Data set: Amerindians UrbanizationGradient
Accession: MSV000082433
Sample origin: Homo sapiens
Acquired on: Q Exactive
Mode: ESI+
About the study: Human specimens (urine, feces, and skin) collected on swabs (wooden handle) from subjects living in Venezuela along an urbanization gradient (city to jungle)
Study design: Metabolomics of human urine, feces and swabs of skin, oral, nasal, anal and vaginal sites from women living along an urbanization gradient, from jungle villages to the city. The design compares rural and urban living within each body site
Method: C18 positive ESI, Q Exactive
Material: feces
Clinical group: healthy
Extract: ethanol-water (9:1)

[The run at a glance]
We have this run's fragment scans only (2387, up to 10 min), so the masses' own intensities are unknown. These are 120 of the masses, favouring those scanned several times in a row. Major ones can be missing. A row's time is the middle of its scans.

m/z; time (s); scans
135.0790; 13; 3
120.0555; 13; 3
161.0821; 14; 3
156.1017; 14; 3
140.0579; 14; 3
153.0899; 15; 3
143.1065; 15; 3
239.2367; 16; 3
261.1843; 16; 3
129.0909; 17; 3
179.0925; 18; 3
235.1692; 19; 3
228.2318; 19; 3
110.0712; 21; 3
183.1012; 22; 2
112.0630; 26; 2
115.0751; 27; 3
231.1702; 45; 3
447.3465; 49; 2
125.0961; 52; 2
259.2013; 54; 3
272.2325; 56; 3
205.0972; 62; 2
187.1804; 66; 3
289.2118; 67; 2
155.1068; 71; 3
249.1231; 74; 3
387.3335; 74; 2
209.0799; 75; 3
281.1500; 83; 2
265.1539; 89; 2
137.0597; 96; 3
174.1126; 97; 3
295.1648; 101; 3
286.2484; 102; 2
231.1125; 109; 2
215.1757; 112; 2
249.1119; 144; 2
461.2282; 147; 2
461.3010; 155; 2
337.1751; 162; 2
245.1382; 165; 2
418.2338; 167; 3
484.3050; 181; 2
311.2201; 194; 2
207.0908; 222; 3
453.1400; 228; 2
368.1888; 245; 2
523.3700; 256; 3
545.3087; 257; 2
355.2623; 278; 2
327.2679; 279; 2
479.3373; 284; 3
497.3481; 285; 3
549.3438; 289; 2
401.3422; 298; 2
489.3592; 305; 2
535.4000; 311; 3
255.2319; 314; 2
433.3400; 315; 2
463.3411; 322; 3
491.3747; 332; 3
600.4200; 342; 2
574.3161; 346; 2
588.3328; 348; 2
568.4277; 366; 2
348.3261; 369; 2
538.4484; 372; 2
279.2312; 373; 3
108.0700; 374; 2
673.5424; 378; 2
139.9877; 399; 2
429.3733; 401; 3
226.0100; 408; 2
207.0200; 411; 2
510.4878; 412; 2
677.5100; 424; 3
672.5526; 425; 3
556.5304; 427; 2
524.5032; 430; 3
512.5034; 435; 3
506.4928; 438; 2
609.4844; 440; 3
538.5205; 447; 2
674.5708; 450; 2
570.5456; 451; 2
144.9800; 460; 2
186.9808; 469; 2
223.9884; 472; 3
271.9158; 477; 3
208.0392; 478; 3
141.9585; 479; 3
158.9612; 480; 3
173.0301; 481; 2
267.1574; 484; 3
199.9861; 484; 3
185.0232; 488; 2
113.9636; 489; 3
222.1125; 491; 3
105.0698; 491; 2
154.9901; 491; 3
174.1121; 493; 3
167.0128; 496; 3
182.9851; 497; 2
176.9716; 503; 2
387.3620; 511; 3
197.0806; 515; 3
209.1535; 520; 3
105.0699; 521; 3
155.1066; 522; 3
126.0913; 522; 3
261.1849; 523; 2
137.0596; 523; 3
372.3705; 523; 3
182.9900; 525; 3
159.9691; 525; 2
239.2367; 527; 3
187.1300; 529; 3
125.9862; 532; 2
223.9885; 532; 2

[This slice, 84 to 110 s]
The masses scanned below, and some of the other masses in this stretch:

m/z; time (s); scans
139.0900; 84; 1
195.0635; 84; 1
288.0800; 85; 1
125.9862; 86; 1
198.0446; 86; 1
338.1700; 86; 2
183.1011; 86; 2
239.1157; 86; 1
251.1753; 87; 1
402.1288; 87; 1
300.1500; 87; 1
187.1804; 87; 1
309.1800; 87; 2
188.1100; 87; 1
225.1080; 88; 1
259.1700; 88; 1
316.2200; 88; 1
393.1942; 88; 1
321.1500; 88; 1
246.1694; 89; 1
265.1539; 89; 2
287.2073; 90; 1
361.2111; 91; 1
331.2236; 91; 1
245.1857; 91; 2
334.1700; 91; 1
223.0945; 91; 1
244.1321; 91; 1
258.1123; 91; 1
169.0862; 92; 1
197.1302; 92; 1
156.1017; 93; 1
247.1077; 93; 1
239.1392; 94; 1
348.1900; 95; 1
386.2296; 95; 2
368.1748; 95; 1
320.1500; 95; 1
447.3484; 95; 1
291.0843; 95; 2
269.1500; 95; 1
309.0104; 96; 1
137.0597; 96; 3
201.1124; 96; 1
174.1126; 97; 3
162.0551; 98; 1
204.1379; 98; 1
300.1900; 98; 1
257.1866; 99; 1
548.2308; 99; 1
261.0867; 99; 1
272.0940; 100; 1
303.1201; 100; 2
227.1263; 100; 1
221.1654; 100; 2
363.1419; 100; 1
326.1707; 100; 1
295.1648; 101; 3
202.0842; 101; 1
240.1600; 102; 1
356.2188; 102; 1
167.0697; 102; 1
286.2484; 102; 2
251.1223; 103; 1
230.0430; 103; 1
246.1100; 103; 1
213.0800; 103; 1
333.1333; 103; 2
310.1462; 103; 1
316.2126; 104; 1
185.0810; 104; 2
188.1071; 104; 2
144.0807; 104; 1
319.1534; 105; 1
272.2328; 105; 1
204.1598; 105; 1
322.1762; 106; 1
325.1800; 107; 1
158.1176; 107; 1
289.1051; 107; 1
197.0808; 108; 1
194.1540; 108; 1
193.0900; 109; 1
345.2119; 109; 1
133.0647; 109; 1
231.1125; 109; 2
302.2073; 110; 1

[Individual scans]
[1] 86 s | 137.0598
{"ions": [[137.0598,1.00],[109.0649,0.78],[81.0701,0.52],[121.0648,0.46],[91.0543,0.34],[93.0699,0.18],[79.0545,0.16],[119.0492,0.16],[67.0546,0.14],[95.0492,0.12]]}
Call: Ion formula C8H9O2+; adduct and structure open. Estimated probability 1.00.
Peak formulas, by exact mass: 137.0598 C8H9O2+ (precursor); 119.0492 C8H7O+ loss of H2O; 109.0649 C7H9O+ loss of CO; 95.0492 C6H7O+ loss of C2H2O; 93.0699 C7H9+ loss of CO2; 91.0543 C7H7+ loss of CH2O2; 81.0701 C6H9+ loss of C2O2; 79.0545 C6H7+ loss of C2H2O2; 67.0546 C5H7+ loss of C3H2O2

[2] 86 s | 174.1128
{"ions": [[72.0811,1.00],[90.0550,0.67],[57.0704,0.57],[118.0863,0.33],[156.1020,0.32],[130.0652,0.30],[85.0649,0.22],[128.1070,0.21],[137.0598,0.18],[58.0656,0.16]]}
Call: Ion C8H16NO3+, likely [M+H]+ of C8H15NO3; structure open. Estimated probability 0.99. Likely class: Carboxylic acids and derivatives.
Structure candidates for C8H15NO3 [M+H]+, most likely first: isovalerylalanine, CC(C)CC(=O)NC(C)C(=O)O 9%; 2-(propanoylamino)pentanoic acid, CCCC(NC(=O)CC)C(=O)O 5%; none of these 86%
Peak formulas, by exact mass: 156.1020 C8H14NO2+ loss of H2O; 128.1070 C7H14NO+ loss of CH2O2; 118.0863 C5H12NO2+ loss of C3H4O; 90.0550 C3H8NO2+ loss of C5H8O; 85.0649 C5H9O+ loss of C3H7NO2; 72.0811 C4H10N+; 58.0656 C3H8N+; 57.0704 C4H9+

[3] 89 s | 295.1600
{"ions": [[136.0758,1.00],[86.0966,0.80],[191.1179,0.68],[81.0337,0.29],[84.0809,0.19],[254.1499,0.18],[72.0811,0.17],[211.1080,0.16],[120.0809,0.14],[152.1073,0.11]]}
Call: Low-mass fragments fit 152.1073 C9H14NO+, 120.0809 C8H10N+, 86.0966 C5H12N+, 84.0809 C5H10N+, 72.0811 C4H10N+. Often a marker: 86.0966 (leucine or isoleucine immonium), 84.0809 (lysine or pipecolate immonium); isomers are possible.

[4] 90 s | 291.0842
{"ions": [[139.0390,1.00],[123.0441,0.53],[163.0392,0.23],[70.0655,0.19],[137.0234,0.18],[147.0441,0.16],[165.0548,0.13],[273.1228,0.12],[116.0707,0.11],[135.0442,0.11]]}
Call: Low-mass fragments fit 116.0707 C5H10NO2+, 70.0655 C4H8N+. Often a marker: 70.0655 (proline immonium); isomers are possible.

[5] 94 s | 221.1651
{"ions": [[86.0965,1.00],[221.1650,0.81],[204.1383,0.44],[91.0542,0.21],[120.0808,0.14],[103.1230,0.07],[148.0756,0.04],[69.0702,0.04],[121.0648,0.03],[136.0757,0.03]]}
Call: Ion C13H21N2O+, likely [M+H]+ of C13H20N2O; structure open. Estimated probability 0.99. Likely class: Benzene and substituted derivatives.
Structure candidates for C13H20N2O [M+H]+, most likely first: N-(5-aminopentyl)-2-phenylacetamide, NCCCCCNC(=O)Cc1ccccc1 (in silico) 23%; none of these 77%
Peak formulas, by exact mass: 221.1650 C13H21N2O+ (precursor); 204.1383 C13H18NO+ loss of NH3; 120.0808 C8H10N+; 103.1230 C5H15N2+; 91.0542 C7H7+; 86.0965 C5H12N+

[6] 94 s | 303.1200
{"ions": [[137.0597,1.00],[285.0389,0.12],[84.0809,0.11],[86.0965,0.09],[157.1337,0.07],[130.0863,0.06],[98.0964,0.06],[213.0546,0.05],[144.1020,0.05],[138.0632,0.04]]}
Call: Low-mass fragments fit 98.0964 C6H12N+, 86.0965 C5H12N+, 84.0809 C5H10N+.

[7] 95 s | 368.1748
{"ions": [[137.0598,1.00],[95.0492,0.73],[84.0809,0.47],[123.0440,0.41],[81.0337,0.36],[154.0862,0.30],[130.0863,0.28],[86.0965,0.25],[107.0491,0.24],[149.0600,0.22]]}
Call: Low-mass fragments fit 86.0965 C5H12N+, 84.0809 C5H10N+. Often a marker: 86.0965 (leucine or isoleucine immonium), 84.0809 (lysine or pipecolate immonium); isomers are possible.

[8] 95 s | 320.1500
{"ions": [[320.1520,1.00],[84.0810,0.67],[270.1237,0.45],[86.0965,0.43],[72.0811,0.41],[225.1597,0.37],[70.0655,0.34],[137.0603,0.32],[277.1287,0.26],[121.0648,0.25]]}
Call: Low-mass fragments fit 86.0965 C5H12N+, 84.0810 C5H10N+, 72.0811 C4H10N+, 70.0655 C4H8N+. Often a marker: 86.0965 (leucine or isoleucine immonium), 84.0810 (lysine or pipecolate immonium), 70.0655 (proline immonium); isomers are possible.

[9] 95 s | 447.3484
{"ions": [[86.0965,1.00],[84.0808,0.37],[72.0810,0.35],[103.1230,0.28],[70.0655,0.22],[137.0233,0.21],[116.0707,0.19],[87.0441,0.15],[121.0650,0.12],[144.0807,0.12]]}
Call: Low-mass fragments fit 144.0807 C10H10N+, 116.0707 C5H10NO2+, 103.1230 C5H15N2+, 87.0441 C4H7O2+, 86.0965 C5H12N+, 84.0808 C5H10N+, 72.0810 C4H10N+, 70.0655 C4H8N+. Often a marker: 86.0965 (leucine or isoleucine immonium), 84.0808 (lysine or pipecolate immonium), 70.0655 (proline immonium); isomers are possible.

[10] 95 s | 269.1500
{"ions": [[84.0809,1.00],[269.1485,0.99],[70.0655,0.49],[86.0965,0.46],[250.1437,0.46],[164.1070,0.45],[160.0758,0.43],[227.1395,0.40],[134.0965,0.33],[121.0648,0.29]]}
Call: Tentative composition C13H21N2O4+. Estimated probability 0.67.
Peak formulas, by exact mass: 269.1485 C13H21N2O4+ (precursor); 227.1395 C11H19N2O3+ loss of C2H2O; 164.1070 C10H14NO+; 160.0758 C10H10NO+; 134.0965 C9H12N+; 121.0648 C8H9O+; 86.0965 C5H12N+; 84.0809 C5H10N+; 70.0655 C4H8N+

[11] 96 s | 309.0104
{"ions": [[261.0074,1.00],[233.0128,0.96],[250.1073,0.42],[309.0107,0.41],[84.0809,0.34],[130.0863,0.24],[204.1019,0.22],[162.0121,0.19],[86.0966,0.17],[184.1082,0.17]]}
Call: Tentative composition C11H9N4O3S2+. This ion alone may not settle the call. Estimated probability 0.54.
Peak formulas, by exact mass: 309.0107 C11H9N4O3S2+ (precursor); 233.0128 C9H5N4O2S+ loss of C2H4OS; 162.0121 C7H4N3S+

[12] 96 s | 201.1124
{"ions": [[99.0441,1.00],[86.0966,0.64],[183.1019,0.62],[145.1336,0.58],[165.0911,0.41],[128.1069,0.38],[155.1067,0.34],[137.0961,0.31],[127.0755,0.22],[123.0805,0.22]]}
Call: Mass differences fit H2O to 183.1019, 2 H2O to 165.0911, CH2O2 to 155.1067, CH2O2 + H2O to 137.0961.

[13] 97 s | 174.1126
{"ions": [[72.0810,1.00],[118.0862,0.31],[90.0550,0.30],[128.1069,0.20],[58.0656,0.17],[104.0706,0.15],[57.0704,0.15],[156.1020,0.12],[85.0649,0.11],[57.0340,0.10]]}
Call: Ion C8H16NO3+, likely [M+H]+ of C8H15NO3; structure open. Estimated probability 0.97. Likely class: Carboxylic acids and derivatives.
Peak formulas, by exact mass: 156.1020 C8H14NO2+ loss of H2O; 128.1069 C7H14NO+ loss of CH2O2; 118.0862 C5H12NO2+ loss of C3H4O; 104.0706 C4H10NO2+ loss of C4H6O; 90.0550 C3H8NO2+ loss of C5H8O; 85.0649 C5H9O+ loss of C3H7NO2; 72.0810 C4H10N+; 58.0656 C3H8N+; 57.0704 C4H9+; 57.0340 C3H5O+

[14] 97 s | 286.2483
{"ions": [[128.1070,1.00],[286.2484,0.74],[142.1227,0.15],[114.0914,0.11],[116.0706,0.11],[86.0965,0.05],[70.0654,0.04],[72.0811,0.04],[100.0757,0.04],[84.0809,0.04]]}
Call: Ion C15H32N3O2+, likely [M+H]+ of C15H31N3O2; structure open. Estimated probability 0.85.
Structure candidates for C15H31N3O2 [M+H]+, most likely first: CCCC(=O)NCCCCNCCCNC(=O)CCC (in silico) 9%; CC(C)C(=O)NCCCCNCCCNC(=O)C(C)C (in silico) 6%; none of these 85%
Peak formulas, by exact mass: 286.2484 C15H32N3O2+ (precursor); 142.1227 C8H16NO+; 128.1070 C7H14NO+; 116.0706 C5H10NO2+; 114.0914 C6H12NO+; 86.0965 C5H12N+; 72.0811 C4H10N+; 70.0654 C4H8N+

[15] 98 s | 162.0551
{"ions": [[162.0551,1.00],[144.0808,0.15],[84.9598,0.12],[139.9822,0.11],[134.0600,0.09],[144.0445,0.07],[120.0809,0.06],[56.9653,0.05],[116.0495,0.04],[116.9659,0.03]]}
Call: Tentative composition C9H8NO2+.

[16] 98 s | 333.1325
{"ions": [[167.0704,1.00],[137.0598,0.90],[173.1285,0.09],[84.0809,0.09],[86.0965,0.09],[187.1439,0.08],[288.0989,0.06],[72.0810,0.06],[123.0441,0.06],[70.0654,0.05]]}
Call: Ion formula C18H21O6+; adduct and structure open. Estimated probability 1.00.
Peak formulas, by exact mass: 167.0704 C9H11O3+; 137.0598 C8H9O2+; 123.0441 C7H7O2+

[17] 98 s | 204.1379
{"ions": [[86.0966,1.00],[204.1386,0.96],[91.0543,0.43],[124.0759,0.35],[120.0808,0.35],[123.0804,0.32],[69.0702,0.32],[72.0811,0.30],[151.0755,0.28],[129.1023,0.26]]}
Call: Appears at about the same time as scan 5, and together they fit one molecule, C13H20N2O, as [M+H]+ there and [M+H-NH3]+ here. That would make the ion C13H18NO+.
Structure candidates for C13H17NO [M+H]+, most likely first: 2-phenyl-1-piperidin-1-ylethanone, O=C(Cc1ccccc1)N1CCCCC1 10%; none of these 90%
Peak formulas, by exact mass: 204.1386 C13H18NO+ (precursor); 124.0759 C7H10NO+ loss of C6H8; 123.0804 C8H11O+ loss of C5H7N; 120.0808 C8H10N+ loss of C5H8O; 91.0543 C7H7+; 86.0966 C5H12N+; 72.0811 C4H10N+; 69.0702 C5H9+

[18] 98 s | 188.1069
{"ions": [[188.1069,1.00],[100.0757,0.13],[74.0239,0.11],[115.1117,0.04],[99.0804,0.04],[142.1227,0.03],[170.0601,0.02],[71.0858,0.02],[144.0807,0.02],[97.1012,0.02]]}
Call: Tentative composition C12H14NO+. This scan alone may not settle the call.

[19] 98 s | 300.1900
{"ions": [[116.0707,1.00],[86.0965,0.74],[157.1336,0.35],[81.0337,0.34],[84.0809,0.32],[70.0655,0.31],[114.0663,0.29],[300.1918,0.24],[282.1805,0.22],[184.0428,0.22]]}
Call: Ion C14H26N3O4+, likely [M+H]+ of C14H25N3O4; structure open. Estimated probability 0.91.
Structure candidates for C14H25N3O4 [M+H]+, most likely first: Ala-Ile-Pro, CCC(C)C(NC(=O)C(C)N)C(=O)N1CCCC1C(=O)O 33%; Ala-Leu-Pro, CC(C)CC(NC(=O)C(C)N)C(=O)N1CCCC1C(=O)O 9%; Leu-Ala-Pro, CC(C)CC(N)C(=O)NC(C)C(=O)N1CCCC1C(=O)O 4%; none of these 54%
Peak formulas, by exact mass: 300.1918 C14H26N3O4+ (precursor); 282.1805 C14H24N3O3+ loss of H2O; 157.1336 C8H17N2O+; 116.0707 C5H10NO2+; 114.0663 C4H8N3O+; 86.0965 C5H12N+; 84.0809 C5H10N+; 81.0337 C5H5O+; 70.0655 C4H8N+

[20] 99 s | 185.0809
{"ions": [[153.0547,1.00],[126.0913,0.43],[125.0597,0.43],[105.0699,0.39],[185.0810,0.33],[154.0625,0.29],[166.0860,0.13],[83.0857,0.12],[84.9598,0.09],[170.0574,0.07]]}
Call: Ion C9H13O4+, likely [M+H]+ of C9H12O4; structure open. Estimated probability 0.94.
Structure candidates for C9H12O4 [M+H]+, most likely first: 2,4,5-trimethoxyphenol, COc1cc(OC)c(OC)cc1O 16%; 3,4,5-Trimethoxyphenol, COc1cc(O)cc(OC)c1OC 8%; none of these 76%
Peak formulas, by exact mass: 185.0810 C9H13O4+ (precursor); 154.0625 C8H10O3+•; 153.0547 C8H9O3+ loss of CH4O; 125.0597 C7H9O2+ loss of C2H4O2; 105.0699 C8H9+ loss of CH4O4; 83.0857 C6H11+

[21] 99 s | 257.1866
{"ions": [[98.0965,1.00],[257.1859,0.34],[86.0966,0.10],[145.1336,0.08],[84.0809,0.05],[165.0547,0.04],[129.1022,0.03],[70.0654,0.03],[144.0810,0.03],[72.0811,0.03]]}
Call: Ion C13H25N2O3+, likely [M+H]+ of C13H24N2O3; structure open. Estimated probability 0.95.
Peak formulas, by exact mass: 257.1859 C13H25N2O3+ (precursor); 145.1336 C7H17N2O+; 98.0965 C6H12N+; 86.0966 C5H12N+; 84.0809 C5H10N+

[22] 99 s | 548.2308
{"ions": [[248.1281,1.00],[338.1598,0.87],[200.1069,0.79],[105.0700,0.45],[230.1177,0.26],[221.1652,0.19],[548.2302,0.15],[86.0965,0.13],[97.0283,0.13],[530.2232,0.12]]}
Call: Mass differences fit H2O to 530.2232. Tentative formulas, best first: C24H38NO13+ 0.60; C28H38NO8S+ 0.18. If C24H38NO13+: assigned ions: 530.2232 C24H36NO12+, 338.1598 C17H24NO6+, 248.1281 C14H18NO3+, 230.1177 C14H16NO2+, 200.1069 C13H14NO+, 105.0700 C8H9+, 97.0283 C5H5O2+, 86.0965 C5H12N+.

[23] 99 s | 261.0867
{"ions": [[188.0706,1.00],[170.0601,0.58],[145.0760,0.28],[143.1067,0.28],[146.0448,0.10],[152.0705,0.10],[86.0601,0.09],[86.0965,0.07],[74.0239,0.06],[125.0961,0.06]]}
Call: Tentatively O=C(O)C1Cc2c([nH]c3ccccc23)C(C(=O)O)N1 (C13H12N2O4, [M+H]+). Estimated probability 0.69.
Structure candidates for C13H12N2O4 [M+H]+, most likely first: O=C(O)C1Cc2c([nH]c3ccccc23)C(C(=O)O)N1 69%; none of these 31%
Peak formulas, by exact mass: 188.0706 C11H10NO2+ loss of C2H3NO2; 170.0601 C11H8NO+ loss of C2H5NO3; 152.0705 C8H10NO2+; 146.0448 C5H8NO4+; 145.0760 C9H9N2+; 86.0601 C4H8NO+; 74.0239 C2H4NO2+

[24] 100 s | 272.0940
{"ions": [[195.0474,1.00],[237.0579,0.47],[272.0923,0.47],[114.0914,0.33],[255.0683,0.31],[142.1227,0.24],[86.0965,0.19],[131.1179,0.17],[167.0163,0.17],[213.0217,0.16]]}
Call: Mass differences fit NH3 to 255.0683, H2O + NH3 to 237.0579, C3H9N to 213.0217. Low-mass fragments fit 86.0965 C5H12N+. Often a marker: 86.0965 (leucine or isoleucine immonium); isomers are possible. Tentative formulas, best first: C12H18NO4S+ 0.30.

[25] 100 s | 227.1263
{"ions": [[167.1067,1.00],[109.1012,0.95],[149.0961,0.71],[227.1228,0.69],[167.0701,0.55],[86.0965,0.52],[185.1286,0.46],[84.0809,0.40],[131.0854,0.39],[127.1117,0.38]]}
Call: Low-mass fragments fit 109.1012 C8H13+, 86.0965 C5H12N+, 84.0809 C5H10N+. Often a marker: 86.0965 (leucine or isoleucine immonium), 84.0809 (lysine or pipecolate immonium); isomers are possible.

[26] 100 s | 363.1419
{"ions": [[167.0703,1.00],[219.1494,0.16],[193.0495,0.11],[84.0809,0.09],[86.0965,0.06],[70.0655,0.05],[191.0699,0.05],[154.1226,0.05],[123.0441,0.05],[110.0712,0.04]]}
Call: Tentative composition C19H23O7+. This scan alone may not settle the call. Estimated probability 0.72.
Peak formulas, by exact mass: 193.0495 C10H9O4+; 191.0699 C11H11O3+; 167.0703 C9H11O3+; 123.0441 C7H7O2+

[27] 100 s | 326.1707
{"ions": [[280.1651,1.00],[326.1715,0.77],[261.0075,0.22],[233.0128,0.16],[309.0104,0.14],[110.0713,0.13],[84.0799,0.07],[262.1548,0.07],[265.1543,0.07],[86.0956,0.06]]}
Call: Ion C15H24N3O5+, likely [M+H]+ of C15H23N3O5; structure open. Estimated probability 0.71.
Structure candidates for C15H23N3O5 [M+H]+, most likely first: O=C(O)CCCCCCCC(=O)NC(Cc1cnc[nH]1)C(=O)O (in silico) 13%; none of these 87%
Peak formulas, by exact mass: 326.1715 C15H24N3O5+ (precursor); 280.1651 C14H22N3O3+ loss of CH2O2; 265.1543 C14H21N2O3+ loss of CH3NO2; 262.1548 C14H20N3O2+ loss of CH2O2 + H2O; 110.0713 C5H8N3+; 86.0956 C5H12N+; 84.0799 C5H10N+

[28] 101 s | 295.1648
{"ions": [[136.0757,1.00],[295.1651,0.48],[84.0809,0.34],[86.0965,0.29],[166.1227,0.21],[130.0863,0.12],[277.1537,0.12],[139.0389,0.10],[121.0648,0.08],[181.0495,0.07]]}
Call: [M+H]+ of C15H22N2O4; probably H-Tyr-Ile-OH, CCC(C)C(NC(=O)C(N)Cc1ccc(O)cc1)C(=O)O or a near isomer. Estimated probability 0.89. Likely class: Carboxylic acids and derivatives.
Structure candidates for C15H22N2O4 [M+H]+, most likely first: H-Tyr-Ile-OH, CCC(C)C(NC(=O)C(N)Cc1ccc(O)cc1)C(=O)O 15%; H-Tyr-Leu-OH, CC(C)CC(NC(=O)C(N)Cc1ccc(O)cc1)C(=O)O 9%; none of these 76%
Peak formulas, by exact mass: 295.1651 C15H23N2O4+ (precursor); 277.1537 C15H21N2O3+ loss of H2O; 181.0495 C9H9O4+; 166.1227 C10H16NO+; 139.0389 C7H7O3+; 136.0757 C8H10NO+; 130.0863 C6H12NO2+; 121.0648 C8H9O+; 86.0965 C5H12N+; 84.0809 C5H10N+

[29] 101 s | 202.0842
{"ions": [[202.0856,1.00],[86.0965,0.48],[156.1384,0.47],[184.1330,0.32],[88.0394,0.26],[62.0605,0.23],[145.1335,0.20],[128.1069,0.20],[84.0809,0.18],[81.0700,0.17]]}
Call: Low-mass fragments fit 88.0394 C3H6NO2+, 84.0809 C5H10N+, 81.0700 C6H9+, 62.0605 C2H8NO+. Often a marker: 84.0809 (lysine or pipecolate immonium); isomers are possible.

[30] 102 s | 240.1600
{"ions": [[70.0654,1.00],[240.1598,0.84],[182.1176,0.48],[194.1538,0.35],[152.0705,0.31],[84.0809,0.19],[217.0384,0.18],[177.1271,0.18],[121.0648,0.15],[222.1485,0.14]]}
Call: Ion C13H22NO3+, likely [M+H]+ of C13H21NO3; structure open. Estimated probability 0.82.
Peak formulas, by exact mass: 240.1598 C13H22NO3+ (precursor); 222.1485 C13H20NO2+ loss of H2O; 194.1538 C12H20NO+ loss of CH2O2; 182.1176 C10H16NO2+ loss of C3H6O; 177.1271 C12H17O+ loss of CH5NO2; 152.0705 C8H10NO2+ loss of C5H12O; 121.0648 C8H9O+; 84.0809 C5H10N+; 70.0654 C4H8N+

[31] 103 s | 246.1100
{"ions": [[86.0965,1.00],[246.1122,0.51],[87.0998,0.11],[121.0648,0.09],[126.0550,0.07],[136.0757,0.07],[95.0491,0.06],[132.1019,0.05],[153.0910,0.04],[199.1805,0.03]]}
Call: Tentative formulas, best first: C7H21NO6P+ 0.74. If C7H21NO6P+: assigned ions: 132.1019 C6H14NO2+, 126.0550 C6H8NO2+, 95.0491 C6H7O+, 86.0965 C5H12N+.

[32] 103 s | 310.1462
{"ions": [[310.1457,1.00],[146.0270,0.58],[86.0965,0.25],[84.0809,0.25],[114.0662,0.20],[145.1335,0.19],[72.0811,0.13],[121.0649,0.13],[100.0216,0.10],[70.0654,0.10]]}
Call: Low-mass fragments fit 86.0965 C5H12N+, 84.0809 C5H10N+, 72.0811 C4H10N+, 70.0654 C4H8N+. Often a marker: 86.0965 (leucine or isoleucine immonium), 84.0809 (lysine or pipecolate immonium), 70.0654 (proline immonium); isomers are possible. Tentative formulas, best first: C16H24NO3S+ 0.18.

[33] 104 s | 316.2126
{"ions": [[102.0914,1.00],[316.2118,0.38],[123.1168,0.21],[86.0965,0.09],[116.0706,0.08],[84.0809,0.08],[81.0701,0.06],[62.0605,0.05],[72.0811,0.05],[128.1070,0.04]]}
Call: Ion C16H30NO5+, likely [M+H]+ of C16H29NO5; structure open. Estimated probability 0.96. Likely class: Fatty Acyls.
Structure candidates for C16H29NO5 [M+H]+, most likely first: COC(=O)CCC(=O)OCCN1C(C)(C)CC(O)CC1(C)C 10%; CC1(C)CC(OC(=O)CCCC(=O)O)CC(C)(C)N1CCO (in silico) 4%; COC(=O)CCC(=O)OC1CC(C)(C)N(CCO)C(C)(C)C1 (in silico) 4%; none of these 82%
Peak formulas, by exact mass: 316.2118 C16H30NO5+ (precursor); 128.1070 C7H14NO+; 123.1168 C9H15+; 116.0706 C5H10NO2+; 102.0914 C5H12NO+; 86.0965 C5H12N+; 84.0809 C5H10N+; 81.0701 C6H9+; 72.0811 C4H10N+; 62.0605 C2H8NO+

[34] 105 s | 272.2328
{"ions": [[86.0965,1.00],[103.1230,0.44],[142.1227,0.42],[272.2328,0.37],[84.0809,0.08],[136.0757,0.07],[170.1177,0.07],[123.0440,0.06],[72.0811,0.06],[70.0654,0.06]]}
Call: Tentative composition C14H30N3O2+. This scan alone may not settle the call. Estimated probability 0.63.
Peak formulas, by exact mass: 272.2328 C14H30N3O2+ (precursor); 170.1177 C9H16NO2+; 142.1227 C8H16NO+; 136.0757 C8H10NO+; 123.0440 C7H7O2+; 103.1230 C5H15N2+; 86.0965 C5H12N+; 84.0809 C5H10N+; 72.0811 C4H10N+; 70.0654 C4H8N+

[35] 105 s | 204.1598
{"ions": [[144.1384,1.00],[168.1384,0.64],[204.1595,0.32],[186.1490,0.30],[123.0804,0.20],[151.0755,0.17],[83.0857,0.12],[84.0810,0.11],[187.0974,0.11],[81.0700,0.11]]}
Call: Ion formula C10H22NO3+; adduct and structure open. Estimated probability 0.98.
Peak formulas, by exact mass: 204.1595 C10H22NO3+ (precursor); 186.1490 C10H20NO2+ loss of H2O; 168.1384 C10H18NO+ loss of 2 H2O; 144.1384 C8H18NO+ loss of C2H4O2; 123.0804 C8H11O+; 84.0810 C5H10N+; 83.0857 C6H11+; 81.0700 C6H9+

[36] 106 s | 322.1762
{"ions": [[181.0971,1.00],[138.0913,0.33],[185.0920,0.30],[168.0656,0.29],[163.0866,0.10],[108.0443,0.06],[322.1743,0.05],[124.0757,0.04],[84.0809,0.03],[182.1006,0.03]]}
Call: Tentative formulas, best first: C16H24N3O4+ 0.90. If right, neutral C16H23N3O4, [M+H]+. If C16H24N3O4+: assigned product ions: 185.0920 C8H13N2O3+, 181.0971 C9H13N2O2+, 168.0656 C8H10NO3+, 163.0866 C9H11N2O+, 138.0913 C8H12NO+, 108.0443 C6H6NO+.

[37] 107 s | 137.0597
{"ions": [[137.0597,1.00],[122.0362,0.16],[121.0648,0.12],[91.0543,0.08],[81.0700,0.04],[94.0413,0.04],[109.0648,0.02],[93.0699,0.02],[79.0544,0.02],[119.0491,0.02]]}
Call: Ion formula C8H9O2+; adduct and structure open. Estimated probability 0.98.
Peak formulas, by exact mass: 137.0597 C8H9O2+ (precursor); 122.0362 C7H6O2+•; 119.0491 C8H7O+ loss of H2O; 109.0648 C7H9O+ loss of CO; 94.0413 C6H6O+•; 93.0699 C7H9+ loss of CO2; 91.0543 C7H7+ loss of CH2O2; 81.0700 C6H9+ loss of C2O2; 79.0544 C6H7+ loss of C2H2O2

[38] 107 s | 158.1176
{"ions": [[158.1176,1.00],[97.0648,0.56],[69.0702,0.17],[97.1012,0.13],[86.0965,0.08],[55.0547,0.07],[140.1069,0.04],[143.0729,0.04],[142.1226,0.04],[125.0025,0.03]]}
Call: Ion formula C8H16NO2+; adduct and structure open. Estimated probability 1.00.
Peak formulas, by exact mass: 158.1176 C8H16NO2+ (precursor); 140.1069 C8H14NO+ loss of H2O; 97.1012 C7H13+ loss of CH3NO2; 97.0648 C6H9O+ loss of C2H7NO; 86.0965 C5H12N+ loss of C3H4O2; 69.0702 C5H9+ loss of C3H7NO2; 55.0547 C4H7+

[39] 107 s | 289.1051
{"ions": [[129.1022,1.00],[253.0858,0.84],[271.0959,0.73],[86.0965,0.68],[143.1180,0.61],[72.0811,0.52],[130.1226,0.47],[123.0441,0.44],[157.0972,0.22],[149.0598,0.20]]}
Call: Mass differences fit H2O to 271.0959. Low-mass fragments fit 86.0965 C5H12N+, 72.0811 C4H10N+. Often a marker: 86.0965 (leucine or isoleucine immonium); isomers are possible.

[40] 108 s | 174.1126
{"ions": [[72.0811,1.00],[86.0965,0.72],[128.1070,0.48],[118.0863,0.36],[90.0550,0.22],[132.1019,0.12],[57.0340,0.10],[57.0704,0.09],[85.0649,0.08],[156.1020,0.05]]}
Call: Ion C8H16NO3+, likely [M+H]+ of C8H15NO3; structure open. Estimated probability 0.98. Likely class: Carboxylic acids and derivatives.
Structure candidates for C8H15NO3 [M+H]+, most likely first: 2-(propanoylamino)pentanoic acid, CCCC(NC(=O)CC)C(=O)O 21%; 3-methyl-2-(propanoylamino)butanoic acid, CCC(=O)NC(C(=O)O)C(C)C 5%; none of these 74%
Peak formulas, by exact mass: 156.1020 C8H14NO2+ loss of H2O; 132.1019 C6H14NO2+ loss of C2H2O; 128.1070 C7H14NO+ loss of CH2O2; 118.0863 C5H12NO2+ loss of C3H4O; 90.0550 C3H8NO2+ loss of C5H8O; 86.0965 C5H12N+ loss of C3H4O3; 85.0649 C5H9O+ loss of C3H7NO2; 72.0811 C4H10N+; 57.0704 C4H9+; 57.0340 C3H5O+

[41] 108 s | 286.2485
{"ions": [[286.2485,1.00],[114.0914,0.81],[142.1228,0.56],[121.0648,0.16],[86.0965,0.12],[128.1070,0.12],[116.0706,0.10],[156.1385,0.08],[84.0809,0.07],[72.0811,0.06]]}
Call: Ion formula C15H32N3O2+; adduct and structure open. Estimated probability 0.96.
Peak formulas, by exact mass: 286.2485 C15H32N3O2+ (precursor); 156.1385 C9H18NO+; 142.1228 C8H16NO+; 128.1070 C7H14NO+; 121.0648 C8H9O+; 116.0706 C5H10NO2+; 114.0914 C6H12NO+; 86.0965 C5H12N+; 84.0809 C5H10N+; 72.0811 C4H10N+

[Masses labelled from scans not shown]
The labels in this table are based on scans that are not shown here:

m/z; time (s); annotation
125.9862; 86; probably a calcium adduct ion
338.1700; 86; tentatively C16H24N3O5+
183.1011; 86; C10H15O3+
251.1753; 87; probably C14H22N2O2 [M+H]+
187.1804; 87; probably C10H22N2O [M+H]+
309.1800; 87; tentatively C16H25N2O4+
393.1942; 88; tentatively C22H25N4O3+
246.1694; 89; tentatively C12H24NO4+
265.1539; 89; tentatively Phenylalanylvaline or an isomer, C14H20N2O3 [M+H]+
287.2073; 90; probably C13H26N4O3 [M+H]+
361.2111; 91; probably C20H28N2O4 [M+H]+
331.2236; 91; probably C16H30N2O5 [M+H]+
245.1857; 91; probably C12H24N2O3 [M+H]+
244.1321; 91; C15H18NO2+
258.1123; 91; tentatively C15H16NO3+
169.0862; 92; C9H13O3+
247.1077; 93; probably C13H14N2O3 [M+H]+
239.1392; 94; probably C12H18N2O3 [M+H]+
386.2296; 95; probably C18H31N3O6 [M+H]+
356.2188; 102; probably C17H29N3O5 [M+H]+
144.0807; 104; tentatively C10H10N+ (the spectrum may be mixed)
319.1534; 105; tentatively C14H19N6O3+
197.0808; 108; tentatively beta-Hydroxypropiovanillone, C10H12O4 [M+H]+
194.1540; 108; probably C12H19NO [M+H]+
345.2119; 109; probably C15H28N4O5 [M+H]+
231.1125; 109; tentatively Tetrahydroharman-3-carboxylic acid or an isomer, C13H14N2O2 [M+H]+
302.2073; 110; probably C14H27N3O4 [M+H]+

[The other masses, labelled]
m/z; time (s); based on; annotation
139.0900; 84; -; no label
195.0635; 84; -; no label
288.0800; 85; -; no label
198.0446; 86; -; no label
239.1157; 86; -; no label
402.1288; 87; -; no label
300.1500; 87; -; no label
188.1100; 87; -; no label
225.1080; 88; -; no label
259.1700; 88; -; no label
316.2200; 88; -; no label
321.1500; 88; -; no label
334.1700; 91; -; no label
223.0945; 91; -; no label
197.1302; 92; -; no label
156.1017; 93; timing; probably [M+H-H2O]+ of the molecule that gives 174.1126 (C8H15NO3)
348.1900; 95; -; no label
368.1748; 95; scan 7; no label
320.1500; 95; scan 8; no label
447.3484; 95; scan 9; no label
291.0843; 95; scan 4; no label
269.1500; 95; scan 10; tentatively C13H21N2O4+
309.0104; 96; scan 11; tentatively C11H9N4O3S2+
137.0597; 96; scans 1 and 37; C8H9O2+
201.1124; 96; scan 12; no label
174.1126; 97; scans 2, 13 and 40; probably C8H15NO3 [M+H]+
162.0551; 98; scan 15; tentatively C9H8NO2+
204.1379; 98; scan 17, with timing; probably [M+H-NH3]+ of the molecule that gives 221.1654 (C13H20N2O)
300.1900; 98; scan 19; probably C14H25N3O4 [M+H]+
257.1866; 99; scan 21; probably C13H24N2O3 [M+H]+
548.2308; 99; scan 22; no label
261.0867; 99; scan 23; tentatively O=C(O)C1Cc2c([nH]c3ccccc23)C(C(=O)O)N1, C13H12N2O4 [M+H]+
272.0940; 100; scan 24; no label
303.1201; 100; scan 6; no label
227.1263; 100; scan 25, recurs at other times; no label (perhaps background, or a peak's tail)
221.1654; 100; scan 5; probably C13H20N2O [M+H]+
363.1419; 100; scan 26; tentatively C19H23O7+
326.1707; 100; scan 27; probably C15H23N3O5 [M+H]+
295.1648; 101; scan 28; likely H-Tyr-Ile-OH or an isomer, C15H22N2O4 [M+H]+
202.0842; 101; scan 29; no label
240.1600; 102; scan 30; probably C13H21NO3 [M+H]+
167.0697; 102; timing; probably [M+H-H2O]+ of the molecule that gives 185.0810 (C9H12O4)
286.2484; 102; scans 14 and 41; probably C15H31N3O2 [M+H]+
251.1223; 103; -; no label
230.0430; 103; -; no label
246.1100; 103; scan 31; no label
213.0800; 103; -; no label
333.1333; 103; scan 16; C18H21O6+
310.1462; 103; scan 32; no label
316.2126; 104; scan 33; probably C16H29NO5 [M+H]+
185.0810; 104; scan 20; probably C9H12O4 [M+H]+
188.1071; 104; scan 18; tentatively C12H14NO+
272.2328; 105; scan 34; tentatively C14H30N3O2+
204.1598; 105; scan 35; C10H22NO3+
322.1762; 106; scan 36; no label
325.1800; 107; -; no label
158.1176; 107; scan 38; C8H16NO2+
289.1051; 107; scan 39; no label
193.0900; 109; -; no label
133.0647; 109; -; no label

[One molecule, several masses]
- At 97 s, 2 masses probably come from one molecule, C8H15NO3: 174.1126 [M+H]+ and 156.1017 [M+H-H2O]+.
- At 100 s, 2 masses probably come from one molecule, C13H20N2O: 221.1654 [M+H]+ and 204.1379 [M+H-NH3]+.
- At 104 s, 2 masses probably come from one molecule, C9H12O4: 185.0810 [M+H]+ and 167.0697 [M+H-H2O]+.